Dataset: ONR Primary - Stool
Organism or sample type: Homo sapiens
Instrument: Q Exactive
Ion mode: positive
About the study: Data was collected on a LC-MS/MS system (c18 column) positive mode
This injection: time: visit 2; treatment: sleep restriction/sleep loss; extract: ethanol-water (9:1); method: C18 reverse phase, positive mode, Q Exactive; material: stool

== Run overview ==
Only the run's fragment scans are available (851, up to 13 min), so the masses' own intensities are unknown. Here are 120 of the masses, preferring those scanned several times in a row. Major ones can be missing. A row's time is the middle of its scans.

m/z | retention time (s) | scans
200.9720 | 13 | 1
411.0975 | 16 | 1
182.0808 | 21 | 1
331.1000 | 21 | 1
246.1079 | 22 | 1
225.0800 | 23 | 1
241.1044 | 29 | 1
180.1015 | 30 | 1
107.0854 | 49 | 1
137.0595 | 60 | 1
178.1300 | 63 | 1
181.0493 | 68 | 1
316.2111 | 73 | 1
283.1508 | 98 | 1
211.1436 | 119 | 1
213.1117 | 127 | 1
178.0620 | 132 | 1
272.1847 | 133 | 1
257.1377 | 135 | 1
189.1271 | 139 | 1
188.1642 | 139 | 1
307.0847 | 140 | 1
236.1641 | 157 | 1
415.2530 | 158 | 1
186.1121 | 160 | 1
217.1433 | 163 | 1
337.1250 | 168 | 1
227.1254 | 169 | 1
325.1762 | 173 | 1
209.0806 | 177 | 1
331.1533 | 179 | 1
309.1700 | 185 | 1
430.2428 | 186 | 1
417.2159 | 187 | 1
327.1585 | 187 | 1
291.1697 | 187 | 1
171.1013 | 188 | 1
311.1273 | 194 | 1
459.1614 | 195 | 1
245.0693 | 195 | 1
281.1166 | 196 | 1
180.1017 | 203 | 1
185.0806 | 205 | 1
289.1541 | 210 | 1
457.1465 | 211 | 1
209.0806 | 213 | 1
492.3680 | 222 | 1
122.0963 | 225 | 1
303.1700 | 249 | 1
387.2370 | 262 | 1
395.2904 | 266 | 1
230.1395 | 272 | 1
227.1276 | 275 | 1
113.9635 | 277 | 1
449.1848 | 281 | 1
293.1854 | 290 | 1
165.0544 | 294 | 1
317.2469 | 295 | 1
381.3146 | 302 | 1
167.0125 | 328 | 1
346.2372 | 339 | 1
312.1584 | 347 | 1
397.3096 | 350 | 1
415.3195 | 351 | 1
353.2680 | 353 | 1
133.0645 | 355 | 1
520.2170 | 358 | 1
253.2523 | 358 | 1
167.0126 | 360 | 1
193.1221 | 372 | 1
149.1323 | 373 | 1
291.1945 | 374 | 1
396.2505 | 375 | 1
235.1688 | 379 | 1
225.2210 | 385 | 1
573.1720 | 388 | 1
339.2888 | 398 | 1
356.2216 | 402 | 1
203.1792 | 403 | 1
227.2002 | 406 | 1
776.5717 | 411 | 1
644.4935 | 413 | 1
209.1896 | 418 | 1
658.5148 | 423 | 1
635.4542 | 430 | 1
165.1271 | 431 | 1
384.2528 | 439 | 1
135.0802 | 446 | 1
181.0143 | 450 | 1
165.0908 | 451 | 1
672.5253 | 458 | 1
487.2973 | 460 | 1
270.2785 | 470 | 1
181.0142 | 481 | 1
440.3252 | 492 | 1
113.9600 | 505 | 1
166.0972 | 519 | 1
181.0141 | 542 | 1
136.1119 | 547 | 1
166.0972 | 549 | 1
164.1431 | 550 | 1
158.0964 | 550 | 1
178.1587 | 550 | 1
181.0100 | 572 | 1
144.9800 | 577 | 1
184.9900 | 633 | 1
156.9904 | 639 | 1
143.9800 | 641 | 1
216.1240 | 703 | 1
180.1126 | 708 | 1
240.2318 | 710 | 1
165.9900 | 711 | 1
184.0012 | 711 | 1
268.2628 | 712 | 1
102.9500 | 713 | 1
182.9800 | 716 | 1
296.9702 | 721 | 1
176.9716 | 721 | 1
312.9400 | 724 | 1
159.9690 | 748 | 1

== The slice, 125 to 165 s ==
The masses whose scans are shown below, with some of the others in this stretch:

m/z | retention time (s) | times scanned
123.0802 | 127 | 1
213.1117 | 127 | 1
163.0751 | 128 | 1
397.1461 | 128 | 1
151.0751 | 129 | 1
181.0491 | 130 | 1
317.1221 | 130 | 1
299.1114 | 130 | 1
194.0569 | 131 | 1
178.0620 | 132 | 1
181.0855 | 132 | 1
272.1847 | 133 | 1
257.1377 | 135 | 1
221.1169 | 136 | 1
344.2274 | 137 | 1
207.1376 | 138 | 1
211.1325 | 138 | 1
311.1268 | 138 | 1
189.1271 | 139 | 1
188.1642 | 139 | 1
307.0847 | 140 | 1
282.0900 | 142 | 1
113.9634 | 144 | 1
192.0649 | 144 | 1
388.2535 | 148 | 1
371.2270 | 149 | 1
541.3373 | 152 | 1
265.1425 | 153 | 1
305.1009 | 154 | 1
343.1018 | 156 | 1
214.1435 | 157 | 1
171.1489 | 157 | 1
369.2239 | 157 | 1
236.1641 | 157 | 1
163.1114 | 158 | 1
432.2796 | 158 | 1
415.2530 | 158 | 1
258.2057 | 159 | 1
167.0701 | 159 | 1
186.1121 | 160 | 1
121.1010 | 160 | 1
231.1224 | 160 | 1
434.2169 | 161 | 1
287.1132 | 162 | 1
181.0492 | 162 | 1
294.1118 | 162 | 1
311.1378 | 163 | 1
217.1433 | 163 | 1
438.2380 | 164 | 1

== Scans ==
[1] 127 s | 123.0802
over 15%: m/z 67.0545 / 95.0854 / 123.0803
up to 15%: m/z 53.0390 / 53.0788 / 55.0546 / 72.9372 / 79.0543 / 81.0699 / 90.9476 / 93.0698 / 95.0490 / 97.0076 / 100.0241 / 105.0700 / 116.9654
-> Ion formula C8H11O+; adduct and structure open.
Fragment ions:
123.0803 C8H11O+ precursor
105.0700 C8H9+ (H2O lost)
95.0854 C7H11+ (CO lost)
95.0490 C6H7O+ (C2H4 lost)
93.0698 C7H9+ (CH2O lost)
81.0699 C6H9+ (C2H2O lost)
79.0543 C6H7+ (C2H4O lost)
67.0545 C5H7+ (C3H4O lost)
55.0546 C4H7+ (C4H4O lost)
53.0390 C4H5+ (C4H6O lost)

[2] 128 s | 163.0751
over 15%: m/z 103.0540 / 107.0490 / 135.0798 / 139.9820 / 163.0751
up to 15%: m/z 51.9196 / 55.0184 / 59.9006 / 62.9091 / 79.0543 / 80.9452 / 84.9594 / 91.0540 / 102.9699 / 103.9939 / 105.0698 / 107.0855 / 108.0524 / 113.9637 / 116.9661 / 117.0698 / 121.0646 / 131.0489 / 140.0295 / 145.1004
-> Ion formula C10H11O2+; adduct and structure open. May be an in-source fragment.
Fragment ions:
163.0751 C10H11O2+ precursor
135.0798 C9H11O+ (CO lost)
131.0489 C9H7O+ (CH4O lost)
121.0646 C8H9O+ (C2H2O lost)
117.0698 C9H9+ (CH2O2 lost)
107.0855 C8H11+ (C2O2 lost)
107.0490 C7H7O+ (C3H4O lost)
105.0698 C8H9+ (C2H2O2 lost)
103.0540 C8H7+ (C2H4O2 lost)
91.0540 C7H7+ (C3H4O2 lost)
79.0543 C6H7+ (C4H4O2 lost)
55.0184 C3H3O+ (C7H8O lost)

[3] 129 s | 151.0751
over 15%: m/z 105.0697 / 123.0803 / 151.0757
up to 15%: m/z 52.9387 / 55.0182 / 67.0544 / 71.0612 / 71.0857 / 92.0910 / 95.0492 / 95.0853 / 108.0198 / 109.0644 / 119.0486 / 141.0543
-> Ion formula C9H11O2+; adduct and structure open. May be an in-source fragment.
Fragment ions:
151.0757 C9H11O2+ precursor
123.0803 C8H11O+ (CO lost)
119.0486 C8H7O+ (CH4O lost)
109.0644 C7H9O+ (C2H2O lost)
105.0697 C8H9+ (CH2O2 lost)
95.0853 C7H11+ (C2O2 lost)
95.0492 C6H7O+ (C3H4O lost)
67.0544 C5H7+ (C4H4O2 lost)
55.0182 C3H3O+ (C6H8O lost)

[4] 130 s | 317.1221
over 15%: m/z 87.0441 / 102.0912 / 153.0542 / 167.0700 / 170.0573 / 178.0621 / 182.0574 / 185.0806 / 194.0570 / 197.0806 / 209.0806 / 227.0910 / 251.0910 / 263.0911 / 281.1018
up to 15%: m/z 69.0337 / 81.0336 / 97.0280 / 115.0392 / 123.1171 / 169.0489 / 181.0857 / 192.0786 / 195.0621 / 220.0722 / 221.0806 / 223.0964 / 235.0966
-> Likely formula C14H20O8 ([M+H]+, ion C14H21O8+).
Fragment ions:
281.1018 C14H17O6+ (2 H2O lost)
263.0911 C14H15O5+ (3 H2O lost)
251.0910 C13H15O5+
235.0966 C13H15O4+
227.0910 C11H15O5+ (C3H6O3 lost)
223.0964 C12H15O4+ (C2H6O4 lost)
221.0806 C12H13O4+
209.0806 C11H13O4+ (C3H8O4 lost)
197.0806 C10H13O4+ (C4H8O4 lost)
194.0570 C10H10O4+•
185.0806 C9H13O4+ (C5H8O4 lost)
182.0574 C9H10O4+•
181.0857 C10H13O3+ (C4H8O5 lost)
178.0621 C10H10O3+•
170.0573 C8H10O4+•
169.0489 C8H9O4+ (C6H12O4 lost)
167.0700 C9H11O3+ (C5H10O5 lost)
153.0542 C8H9O3+ (C6H12O5 lost)
123.1171 C9H15+ (C5H6O8 lost)
115.0392 C5H7O3+
97.0280 C5H5O2+
87.0441 C4H7O2+
81.0336 C5H5O+
69.0337 C4H5O+

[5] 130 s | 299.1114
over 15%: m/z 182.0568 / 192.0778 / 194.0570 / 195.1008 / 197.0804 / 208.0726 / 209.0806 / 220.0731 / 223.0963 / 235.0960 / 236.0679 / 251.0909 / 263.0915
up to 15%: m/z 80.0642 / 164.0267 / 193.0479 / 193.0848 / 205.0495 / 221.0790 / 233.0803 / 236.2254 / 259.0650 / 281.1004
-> Ion formula C14H19O7+; adduct and structure open.
Fragment ions:
263.0915 C14H15O5+ (2 H2O lost)
251.0909 C13H15O5+ (CH4O2 lost)
236.0679 C12H12O5+•
235.0960 C13H15O4+ (CH2O2 + H2O lost)
233.0803 C13H13O4+
223.0963 C12H15O4+ (C2H4O3 lost)
220.0731 C12H12O4+•
209.0806 C11H13O4+ (C3H6O3 lost)
208.0726 C11H12O4+•
205.0495 C11H9O4+
197.0804 C10H13O4+ (C4H6O3 lost)
195.1008 C11H15O3+ (C3H4O4 lost)
194.0570 C10H10O4+•
192.0778 C11H12O3+•
182.0568 C9H10O4+•

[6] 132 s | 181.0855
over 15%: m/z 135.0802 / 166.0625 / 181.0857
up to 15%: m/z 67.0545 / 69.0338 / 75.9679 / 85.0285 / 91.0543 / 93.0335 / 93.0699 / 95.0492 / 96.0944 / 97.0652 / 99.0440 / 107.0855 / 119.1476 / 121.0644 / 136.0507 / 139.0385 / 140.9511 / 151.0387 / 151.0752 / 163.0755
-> Likely formula C10H12O3 ([M+H]+, ion C10H13O3+).
Fragment ions:
181.0857 C10H13O3+ precursor
166.0625 C9H10O3+•
163.0755 C10H11O2+ (H2O lost)
151.0752 C9H11O2+ (CH2O lost)
151.0387 C8H7O3+ (C2H6 lost)
139.0385 C7H7O3+ (C3H6 lost)
135.0802 C9H11O+ (CH2O2 lost)
121.0644 C8H9O+ (C2H4O2 lost)
107.0855 C8H11+ (C2H2O3 lost)
99.0440 C5H7O2+ (C5H6O lost)
97.0652 C6H9O+ (C4H4O2 lost)
95.0492 C6H7O+ (C4H6O2 lost)
93.0699 C7H9+ (C3H4O3 lost)
93.0335 C6H5O+ (C4H8O2 lost)
91.0543 C7H7+ (C3H6O3 lost)
85.0285 C4H5O2+ (C6H8O lost)
69.0338 C4H5O+ (C6H8O2 lost)
67.0545 C5H7+ (C5H6O3 lost)

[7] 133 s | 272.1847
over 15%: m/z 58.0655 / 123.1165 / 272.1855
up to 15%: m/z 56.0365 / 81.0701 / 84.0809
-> Likely formula C14H25NO4 ([M+H]+, ion C14H26NO4+). Likely class: Fatty Acyls.
Fragment ions:
272.1855 C14H26NO4+ precursor
123.1165 C9H15+ (C5H11NO4 lost)
84.0809 C5H10N+ (C9H16O4 lost)
81.0701 C6H9+ (C8H17NO4 lost)
58.0655 C3H8N+
Structure candidates for C14H25NO4 [M+H]+, most likely first:
COC(=O)CCC(=O)OC1CC(C)(C)NC(C)(C)C1, p=0.25
CC1(C)CC(OC(=O)CCCC(=O)O)CC(C)(C)N1, p=0.23
CC(CC(=O)OC1CC(C)(C)NC(C)(C)C1)C(=O)O, p=0.04
none of these, p=0.48

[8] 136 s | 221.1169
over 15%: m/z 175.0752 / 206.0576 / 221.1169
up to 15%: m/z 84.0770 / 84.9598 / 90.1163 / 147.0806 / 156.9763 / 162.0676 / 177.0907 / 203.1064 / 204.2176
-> Ion formula C13H17O3+; adduct and structure open.
Fragment ions:
221.1169 C13H17O3+ precursor
203.1064 C13H15O2+ (H2O lost)
177.0907 C11H13O2+ (C2H4O lost)
175.0752 C11H11O2+ (C2H6O lost)
147.0806 C10H11O+ (C3H6O2 lost)
Structure candidates for C13H16O3 [M+H]+, most likely first:
3-(7-methoxy-2-methyl-1-benzofuran-5-yl)propan-1-ol, COc1cc(CCCO)cc2cc(C)oc12, p=0.43
3-(7-methoxy-2-methyl-1-benzofuran-3-yl)propan-1-ol, COc1cccc2c(CCCO)c(C)oc12, p=0.05
3-(7-methoxy-2-methyl-1-benzofuran-4-yl)propan-1-ol, COc1ccc(CCCO)c2cc(C)oc12, p=0.04
1-(7-methoxy-2-methyl-1-benzofuran-5-yl)propan-2-ol, COc1cc(CC(C)O)cc2cc(C)oc12, p=0.04
none of these, p=0.44

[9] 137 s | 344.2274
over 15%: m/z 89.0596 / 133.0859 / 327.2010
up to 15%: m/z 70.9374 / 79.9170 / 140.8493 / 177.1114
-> C14H30O8, seen as [M+NH4]+; assigned to heptaethylene glycol, OCCOCCOCCOCCOCCOCCOCCO. Likely class: Organooxygen compounds.
Fragment ions:
327.2010 C14H31O8+ (NH3 lost)
177.1114 C8H17O4+ from *CCOCCOCCOCCO
133.0859 C6H13O3+ from *CCOCCOCCO
89.0596 C4H9O2+ from *CCOCCO
Structure candidates for C14H30O8 [M+NH4]+, most likely first:
heptaethylene glycol, OCCOCCOCCOCCOCCOCCOCCO, p=0.95
none of these, p=0.05

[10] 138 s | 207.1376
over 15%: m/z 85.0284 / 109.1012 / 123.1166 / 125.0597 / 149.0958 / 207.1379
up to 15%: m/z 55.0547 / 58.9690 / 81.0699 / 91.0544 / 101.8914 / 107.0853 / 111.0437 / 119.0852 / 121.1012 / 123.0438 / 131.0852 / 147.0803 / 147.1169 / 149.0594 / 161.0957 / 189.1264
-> Ion formula C13H19O2+; adduct and structure open.
Fragment ions:
207.1379 C13H19O2+ precursor
189.1264 C13H17O+ (H2O lost)
161.0957 C11H13O+ (C2H6O lost)
149.0958 C10H13O+ (C3H6O lost)
147.1169 C11H15+ (C2H4O2 lost)
147.0803 C10H11O+ (C3H8O lost)
125.0597 C7H9O2+ (C6H10 lost)
123.1166 C9H15+ (C4H4O2 lost)
121.1012 C9H13+ (C4H6O2 lost)
119.0852 C9H11+ (C4H8O2 lost)
109.1012 C8H13+ (C5H6O2 lost)
107.0853 C8H11+ (C5H8O2 lost)
85.0284 C4H5O2+ (C9H14 lost)
81.0699 C6H9+ (C7H10O2 lost)

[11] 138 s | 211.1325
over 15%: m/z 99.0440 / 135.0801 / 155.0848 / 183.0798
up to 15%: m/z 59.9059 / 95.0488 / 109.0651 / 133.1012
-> Likely formula C12H18O3 ([M+H]+, ion C12H19O3+).
Fragment ions:
135.0801 C9H11O+ (C3H8O2 lost)
133.1012 C10H13+ (C2H6O3 lost)
109.0651 C7H9O+ (C5H10O2 lost)
99.0440 C5H7O2+ (C7H12O lost)
95.0488 C6H7O+ (C6H12O2 lost)

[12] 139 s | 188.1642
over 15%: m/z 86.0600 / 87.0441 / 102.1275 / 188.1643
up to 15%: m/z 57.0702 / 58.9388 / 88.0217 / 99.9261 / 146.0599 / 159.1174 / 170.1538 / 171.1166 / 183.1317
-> Likely formula C10H21NO2 ([M+H]+, ion C10H22NO2+). Likely class: Carboxylic acids and derivatives.
Fragment ions:
188.1643 C10H22NO2+ precursor
170.1538 C10H20NO+ (H2O lost)
102.1275 C6H16N+ (C4H6O2 lost)
87.0441 C4H7O2+ (C6H15N lost)
86.0600 C4H8NO+ (C6H14O lost)
57.0702 C4H9+ (C6H13NO2 lost)
Structure candidates for C10H21NO2 [M+H]+, most likely first:
4-(hexylamino)butanoic acid, CCCCCCNCCCC(=O)O, p=0.48
none of these, p=0.52

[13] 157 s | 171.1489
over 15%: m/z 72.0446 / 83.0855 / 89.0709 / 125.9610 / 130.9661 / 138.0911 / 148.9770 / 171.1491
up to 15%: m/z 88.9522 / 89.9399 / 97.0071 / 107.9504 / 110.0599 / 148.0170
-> Tentative composition C9H19N2O+.

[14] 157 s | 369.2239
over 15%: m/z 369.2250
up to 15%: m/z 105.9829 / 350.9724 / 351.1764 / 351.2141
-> Tentative composition C18H34NaO6+.

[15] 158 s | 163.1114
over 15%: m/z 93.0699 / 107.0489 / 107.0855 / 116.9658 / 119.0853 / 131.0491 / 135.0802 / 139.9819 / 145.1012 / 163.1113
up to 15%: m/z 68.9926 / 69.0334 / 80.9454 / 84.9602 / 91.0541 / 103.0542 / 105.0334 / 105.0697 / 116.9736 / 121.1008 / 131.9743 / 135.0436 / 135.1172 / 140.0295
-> Ion formula C11H15O+; adduct and structure open.
Fragment ions:
163.1113 C11H15O+ precursor
145.1012 C11H13+ (H2O lost)
135.1172 C10H15+ (CO lost)
135.0802 C9H11O+ (C2H4 lost)
121.1008 C9H13+ (C2H2O lost)
119.0853 C9H11+ (C2H4O lost)
107.0855 C8H11+ (C3H4O lost)
107.0489 C7H7O+ (C4H8 lost)
105.0697 C8H9+ (C3H6O lost)
105.0334 C7H5O+ (C4H10 lost)
103.0542 C8H7+ (C3H8O lost)
93.0699 C7H9+ (C4H6O lost)
91.0541 C7H7+ (C4H8O lost)
69.0334 C4H5O+ (C7H10 lost)

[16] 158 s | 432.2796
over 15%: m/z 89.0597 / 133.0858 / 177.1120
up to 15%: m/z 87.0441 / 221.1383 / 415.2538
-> [M+NH4]+ of C18H38O10, probably Nonaethylene glycol, OCCOCCOCCOCCOCCOCCOCCOCCOCCO. Likely class: Organooxygen compounds.
Fragment ions:
415.2538 C18H39O10+ (NH3 lost)
177.1120 C8H17O4+ from *CCOCCOCCOCCO
133.0858 C6H13O3+ from *CCOCCOCCO
89.0597 C4H9O2+ from *CCOCCO
87.0441 C4H7O2+
Structure candidates for C18H38O10 [M+NH4]+, most likely first:
Nonaethylene glycol, OCCOCCOCCOCCOCCOCCOCCOCCOCCO, p=0.88
none of these, p=0.12

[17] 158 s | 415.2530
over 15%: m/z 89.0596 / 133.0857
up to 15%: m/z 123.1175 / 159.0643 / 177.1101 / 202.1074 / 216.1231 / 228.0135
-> Appears at about the same time as scan 16, and together they fit one molecule, C18H38O10, as [M+NH4]+ there and [M+H]+ here. C18H38O10, seen as [M+H]+; assigned to Nonaethylene glycol, OCCOCCOCCOCCOCCOCCOCCOCCOCCO. Likely class: Organooxygen compounds.
Fragment ions:
133.0857 C6H13O3+ from *CCOCCOCCO
89.0596 C4H9O2+ from *CCOCCO
Structure candidates for C18H38O10 [M+H]+, most likely first:
Nonaethylene glycol, OCCOCCOCCOCCOCCOCCOCCOCCOCCO, p=0.90
none of these, p=0.10

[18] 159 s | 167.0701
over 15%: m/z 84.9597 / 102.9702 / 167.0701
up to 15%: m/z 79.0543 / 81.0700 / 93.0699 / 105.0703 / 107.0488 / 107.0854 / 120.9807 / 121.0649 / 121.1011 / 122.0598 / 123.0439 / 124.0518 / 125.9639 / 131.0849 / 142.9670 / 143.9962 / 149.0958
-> Likely formula C9H10O3 ([M+H]+, ion C9H11O3+). Much of the strong signal is not assigned to this ion.

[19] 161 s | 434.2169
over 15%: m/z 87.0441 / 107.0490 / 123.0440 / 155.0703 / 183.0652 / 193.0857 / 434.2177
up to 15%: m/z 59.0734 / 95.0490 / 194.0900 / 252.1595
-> Candidate ion formulas, none certain: C23H32NO7+, score 0.89. If C23H32NO7+: assigned product ions: 252.1595 C14H22NO3+, 193.0857 C11H13O3+, 183.0652 C9H11O4+, 155.0703 C8H11O3+, 123.0440 C7H7O2+, 107.0490 C7H7O+, 95.0490 C6H7O+, 87.0441 C4H7O2+.

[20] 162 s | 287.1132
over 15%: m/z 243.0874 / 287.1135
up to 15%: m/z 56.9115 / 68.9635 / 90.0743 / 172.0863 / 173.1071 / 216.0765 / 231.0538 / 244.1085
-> Ion formula C14H15N4O3+; adduct and structure open. Likely class: Pteridines and derivatives.
Fragment ions:
287.1135 C14H15N4O3+ precursor
244.1085 C13H14N3O2+ (HNCO lost)
243.0874 C12H11N4O2+ (C2H4O lost)
216.0765 C11H10N3O2+ (C3H5NO lost)
173.1071 C11H13N2+ (C3H2N2O3 lost)
172.0863 C10H10N3+ (C4H5NO3 lost)

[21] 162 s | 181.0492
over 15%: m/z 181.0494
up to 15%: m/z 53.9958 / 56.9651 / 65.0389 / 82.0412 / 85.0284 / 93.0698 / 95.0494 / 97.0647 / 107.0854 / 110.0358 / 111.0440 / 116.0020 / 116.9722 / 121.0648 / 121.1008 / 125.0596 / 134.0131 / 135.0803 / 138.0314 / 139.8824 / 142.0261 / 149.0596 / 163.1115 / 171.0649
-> Ion formula C9H9O4+; adduct and structure open.
Fragment ions:
181.0494 C9H9O4+ precursor
142.0261 C6H6O4+•
138.0314 C7H6O3+•
125.0596 C7H9O2+ (C2O2 lost)
111.0440 C6H7O2+ (C3H2O2 lost)
110.0358 C6H6O2+•
97.0647 C6H9O+ (C3O3 lost)
95.0494 C6H7O+ (C3H2O3 lost)
93.0698 C7H9+ (C2O4 lost)
85.0284 C4H5O2+ (C5H4O2 lost)
65.0389 C5H5+ (C4H4O4 lost)

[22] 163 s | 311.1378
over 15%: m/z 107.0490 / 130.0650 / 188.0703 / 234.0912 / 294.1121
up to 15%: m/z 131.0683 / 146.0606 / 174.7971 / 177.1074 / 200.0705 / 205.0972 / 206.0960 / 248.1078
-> Tentatively O=C(O)C(Cc1c[nH]c2ccccc12)NCc1ccc(O)cc1 or a related isomer (C18H18N2O3, [M+H]+).
Fragment ions:
294.1121 C18H16NO3+ (NH3 lost)
234.0912 C16H12NO+ (C2H7NO2 lost)
205.0972 C11H13N2O2+ (C7H6O lost)
188.0703 C11H10NO2+ (C7H9NO lost)
146.0606 C9H8NO+ (C9H11NO2 lost)
130.0650 C9H8N+ (C9H11NO3 lost)
107.0490 C7H7O+
Structure candidates for C18H18N2O3 [M+H]+, most likely first:
O=C(O)C(Cc1c[nH]c2ccccc12)NCc1ccc(O)cc1, p=0.31
none of these, p=0.69

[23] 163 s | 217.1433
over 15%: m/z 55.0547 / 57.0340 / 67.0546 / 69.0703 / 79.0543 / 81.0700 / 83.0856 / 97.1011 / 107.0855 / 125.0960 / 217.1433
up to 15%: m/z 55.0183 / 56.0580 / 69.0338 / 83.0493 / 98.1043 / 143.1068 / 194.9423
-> A weak lead: MG 8:0;O, C11H22O5, [M+H-H2O]+.
Fragment ions:
217.1433 C11H21O4+ precursor
143.1068 C8H15O2+ (C3H6O2 lost)
125.0960 C8H13O+ (C3H8O3 lost)
107.0855 C8H11+
97.1011 C7H13+ (C4H8O4 lost)
83.0856 C6H11+ (C5H10O4 lost)
81.0700 C6H9+ (C5H12O4 lost)
79.0543 C6H7+
69.0703 C5H9+ (C6H12O4 lost)
69.0338 C4H5O+ (C7H16O3 lost)
67.0546 C5H7+ (C6H14O4 lost)
57.0340 C3H5O+ (C8H16O3 lost)
55.0547 C4H7+ (C7H14O4 lost)

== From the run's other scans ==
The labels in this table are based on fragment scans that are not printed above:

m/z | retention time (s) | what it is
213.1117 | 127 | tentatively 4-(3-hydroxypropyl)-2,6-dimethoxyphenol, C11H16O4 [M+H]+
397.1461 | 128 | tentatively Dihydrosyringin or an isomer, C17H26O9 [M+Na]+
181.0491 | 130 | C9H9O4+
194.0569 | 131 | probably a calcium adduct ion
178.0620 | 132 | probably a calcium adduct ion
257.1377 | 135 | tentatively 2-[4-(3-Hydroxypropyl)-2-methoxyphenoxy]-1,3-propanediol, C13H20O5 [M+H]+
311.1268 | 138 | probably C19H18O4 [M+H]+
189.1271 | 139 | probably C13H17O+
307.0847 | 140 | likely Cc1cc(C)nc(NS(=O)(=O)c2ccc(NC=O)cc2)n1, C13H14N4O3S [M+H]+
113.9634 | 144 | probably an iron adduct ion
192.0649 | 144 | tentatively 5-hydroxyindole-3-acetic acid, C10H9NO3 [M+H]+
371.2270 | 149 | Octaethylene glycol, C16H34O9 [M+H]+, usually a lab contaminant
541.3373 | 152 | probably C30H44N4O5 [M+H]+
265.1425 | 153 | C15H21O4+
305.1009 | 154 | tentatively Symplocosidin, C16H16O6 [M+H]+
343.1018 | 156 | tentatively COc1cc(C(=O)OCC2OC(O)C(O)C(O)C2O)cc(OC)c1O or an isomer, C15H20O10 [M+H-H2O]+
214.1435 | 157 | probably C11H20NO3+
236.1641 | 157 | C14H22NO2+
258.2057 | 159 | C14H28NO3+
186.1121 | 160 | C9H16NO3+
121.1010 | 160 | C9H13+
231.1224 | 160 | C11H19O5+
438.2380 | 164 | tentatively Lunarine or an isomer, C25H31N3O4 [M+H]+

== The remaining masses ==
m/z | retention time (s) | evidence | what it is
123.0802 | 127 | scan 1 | C8H11O+
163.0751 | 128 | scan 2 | C10H11O2+
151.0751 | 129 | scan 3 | C9H11O2+
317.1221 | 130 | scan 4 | probably C14H20O8 [M+H]+
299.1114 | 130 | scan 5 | C14H19O7+
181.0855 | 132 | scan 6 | probably C10H12O3 [M+H]+
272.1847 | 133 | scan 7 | probably C14H25NO4 [M+H]+
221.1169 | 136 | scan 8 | C13H17O3+
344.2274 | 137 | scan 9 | heptaethylene glycol, C14H30O8 [M+NH4]+, usually a lab contaminant
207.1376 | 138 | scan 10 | C13H19O2+
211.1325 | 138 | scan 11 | probably C12H18O3 [M+H]+
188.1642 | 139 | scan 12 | probably C10H21NO2 [M+H]+
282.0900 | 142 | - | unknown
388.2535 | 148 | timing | probably [M+NH4]+ of the molecule that gives 371.2270 (Octaethylene glycol), usually a lab contaminant
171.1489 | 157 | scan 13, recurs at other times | tentatively C9H19N2O+ (perhaps background, or a peak's tail)
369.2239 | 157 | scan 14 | tentatively C18H34NaO6+
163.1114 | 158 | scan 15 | C11H15O+
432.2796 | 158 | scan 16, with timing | probably [M+NH4]+ of the molecule that gives 415.2530 (Nonaethylene glycol), usually a lab contaminant
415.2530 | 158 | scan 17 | Nonaethylene glycol, C18H38O10 [M+H]+, usually a lab contaminant
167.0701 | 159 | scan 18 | probably C9H10O3 [M+H]+ (the spectrum may be mixed)
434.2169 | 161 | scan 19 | unknown
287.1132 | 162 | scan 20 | C14H15N4O3+
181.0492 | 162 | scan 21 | C9H9O4+
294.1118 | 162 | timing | probably [M+H-NH3]+ of the molecule that gives 311.1378 (tentatively O=C(O)C(Cc1c[nH]c2ccccc12)NCc1ccc(O)cc1 or an isomer)
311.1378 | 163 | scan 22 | tentatively O=C(O)C(Cc1c[nH]c2ccccc12)NCc1ccc(O)cc1 or an isomer, C18H18N2O3 [M+H]+
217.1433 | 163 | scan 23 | tentatively MG 8:0;O, C11H22O5 [M+H-H2O]+

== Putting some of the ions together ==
- At 149 s, 2 masses probably come from one molecule, Octaethylene glycol (C16H34O9), usually a lab contaminant: 371.2270 [M+H]+ and 388.2535 [M+NH4]+.
- At 158 s, 2 masses probably come from one molecule, Nonaethylene glycol (C18H38O10), usually a lab contaminant: 415.2530 [M+H]+ and 432.2796 [M+NH4]+.
- At 163 s, 2 masses probably come from one molecule, tentatively O=C(O)C(Cc1c[nH]c2ccccc12)NCc1ccc(O)cc1 or an isomer (C18H18N2O3): 311.1378 [M+H]+ and 294.1118 [M+H-NH3]+.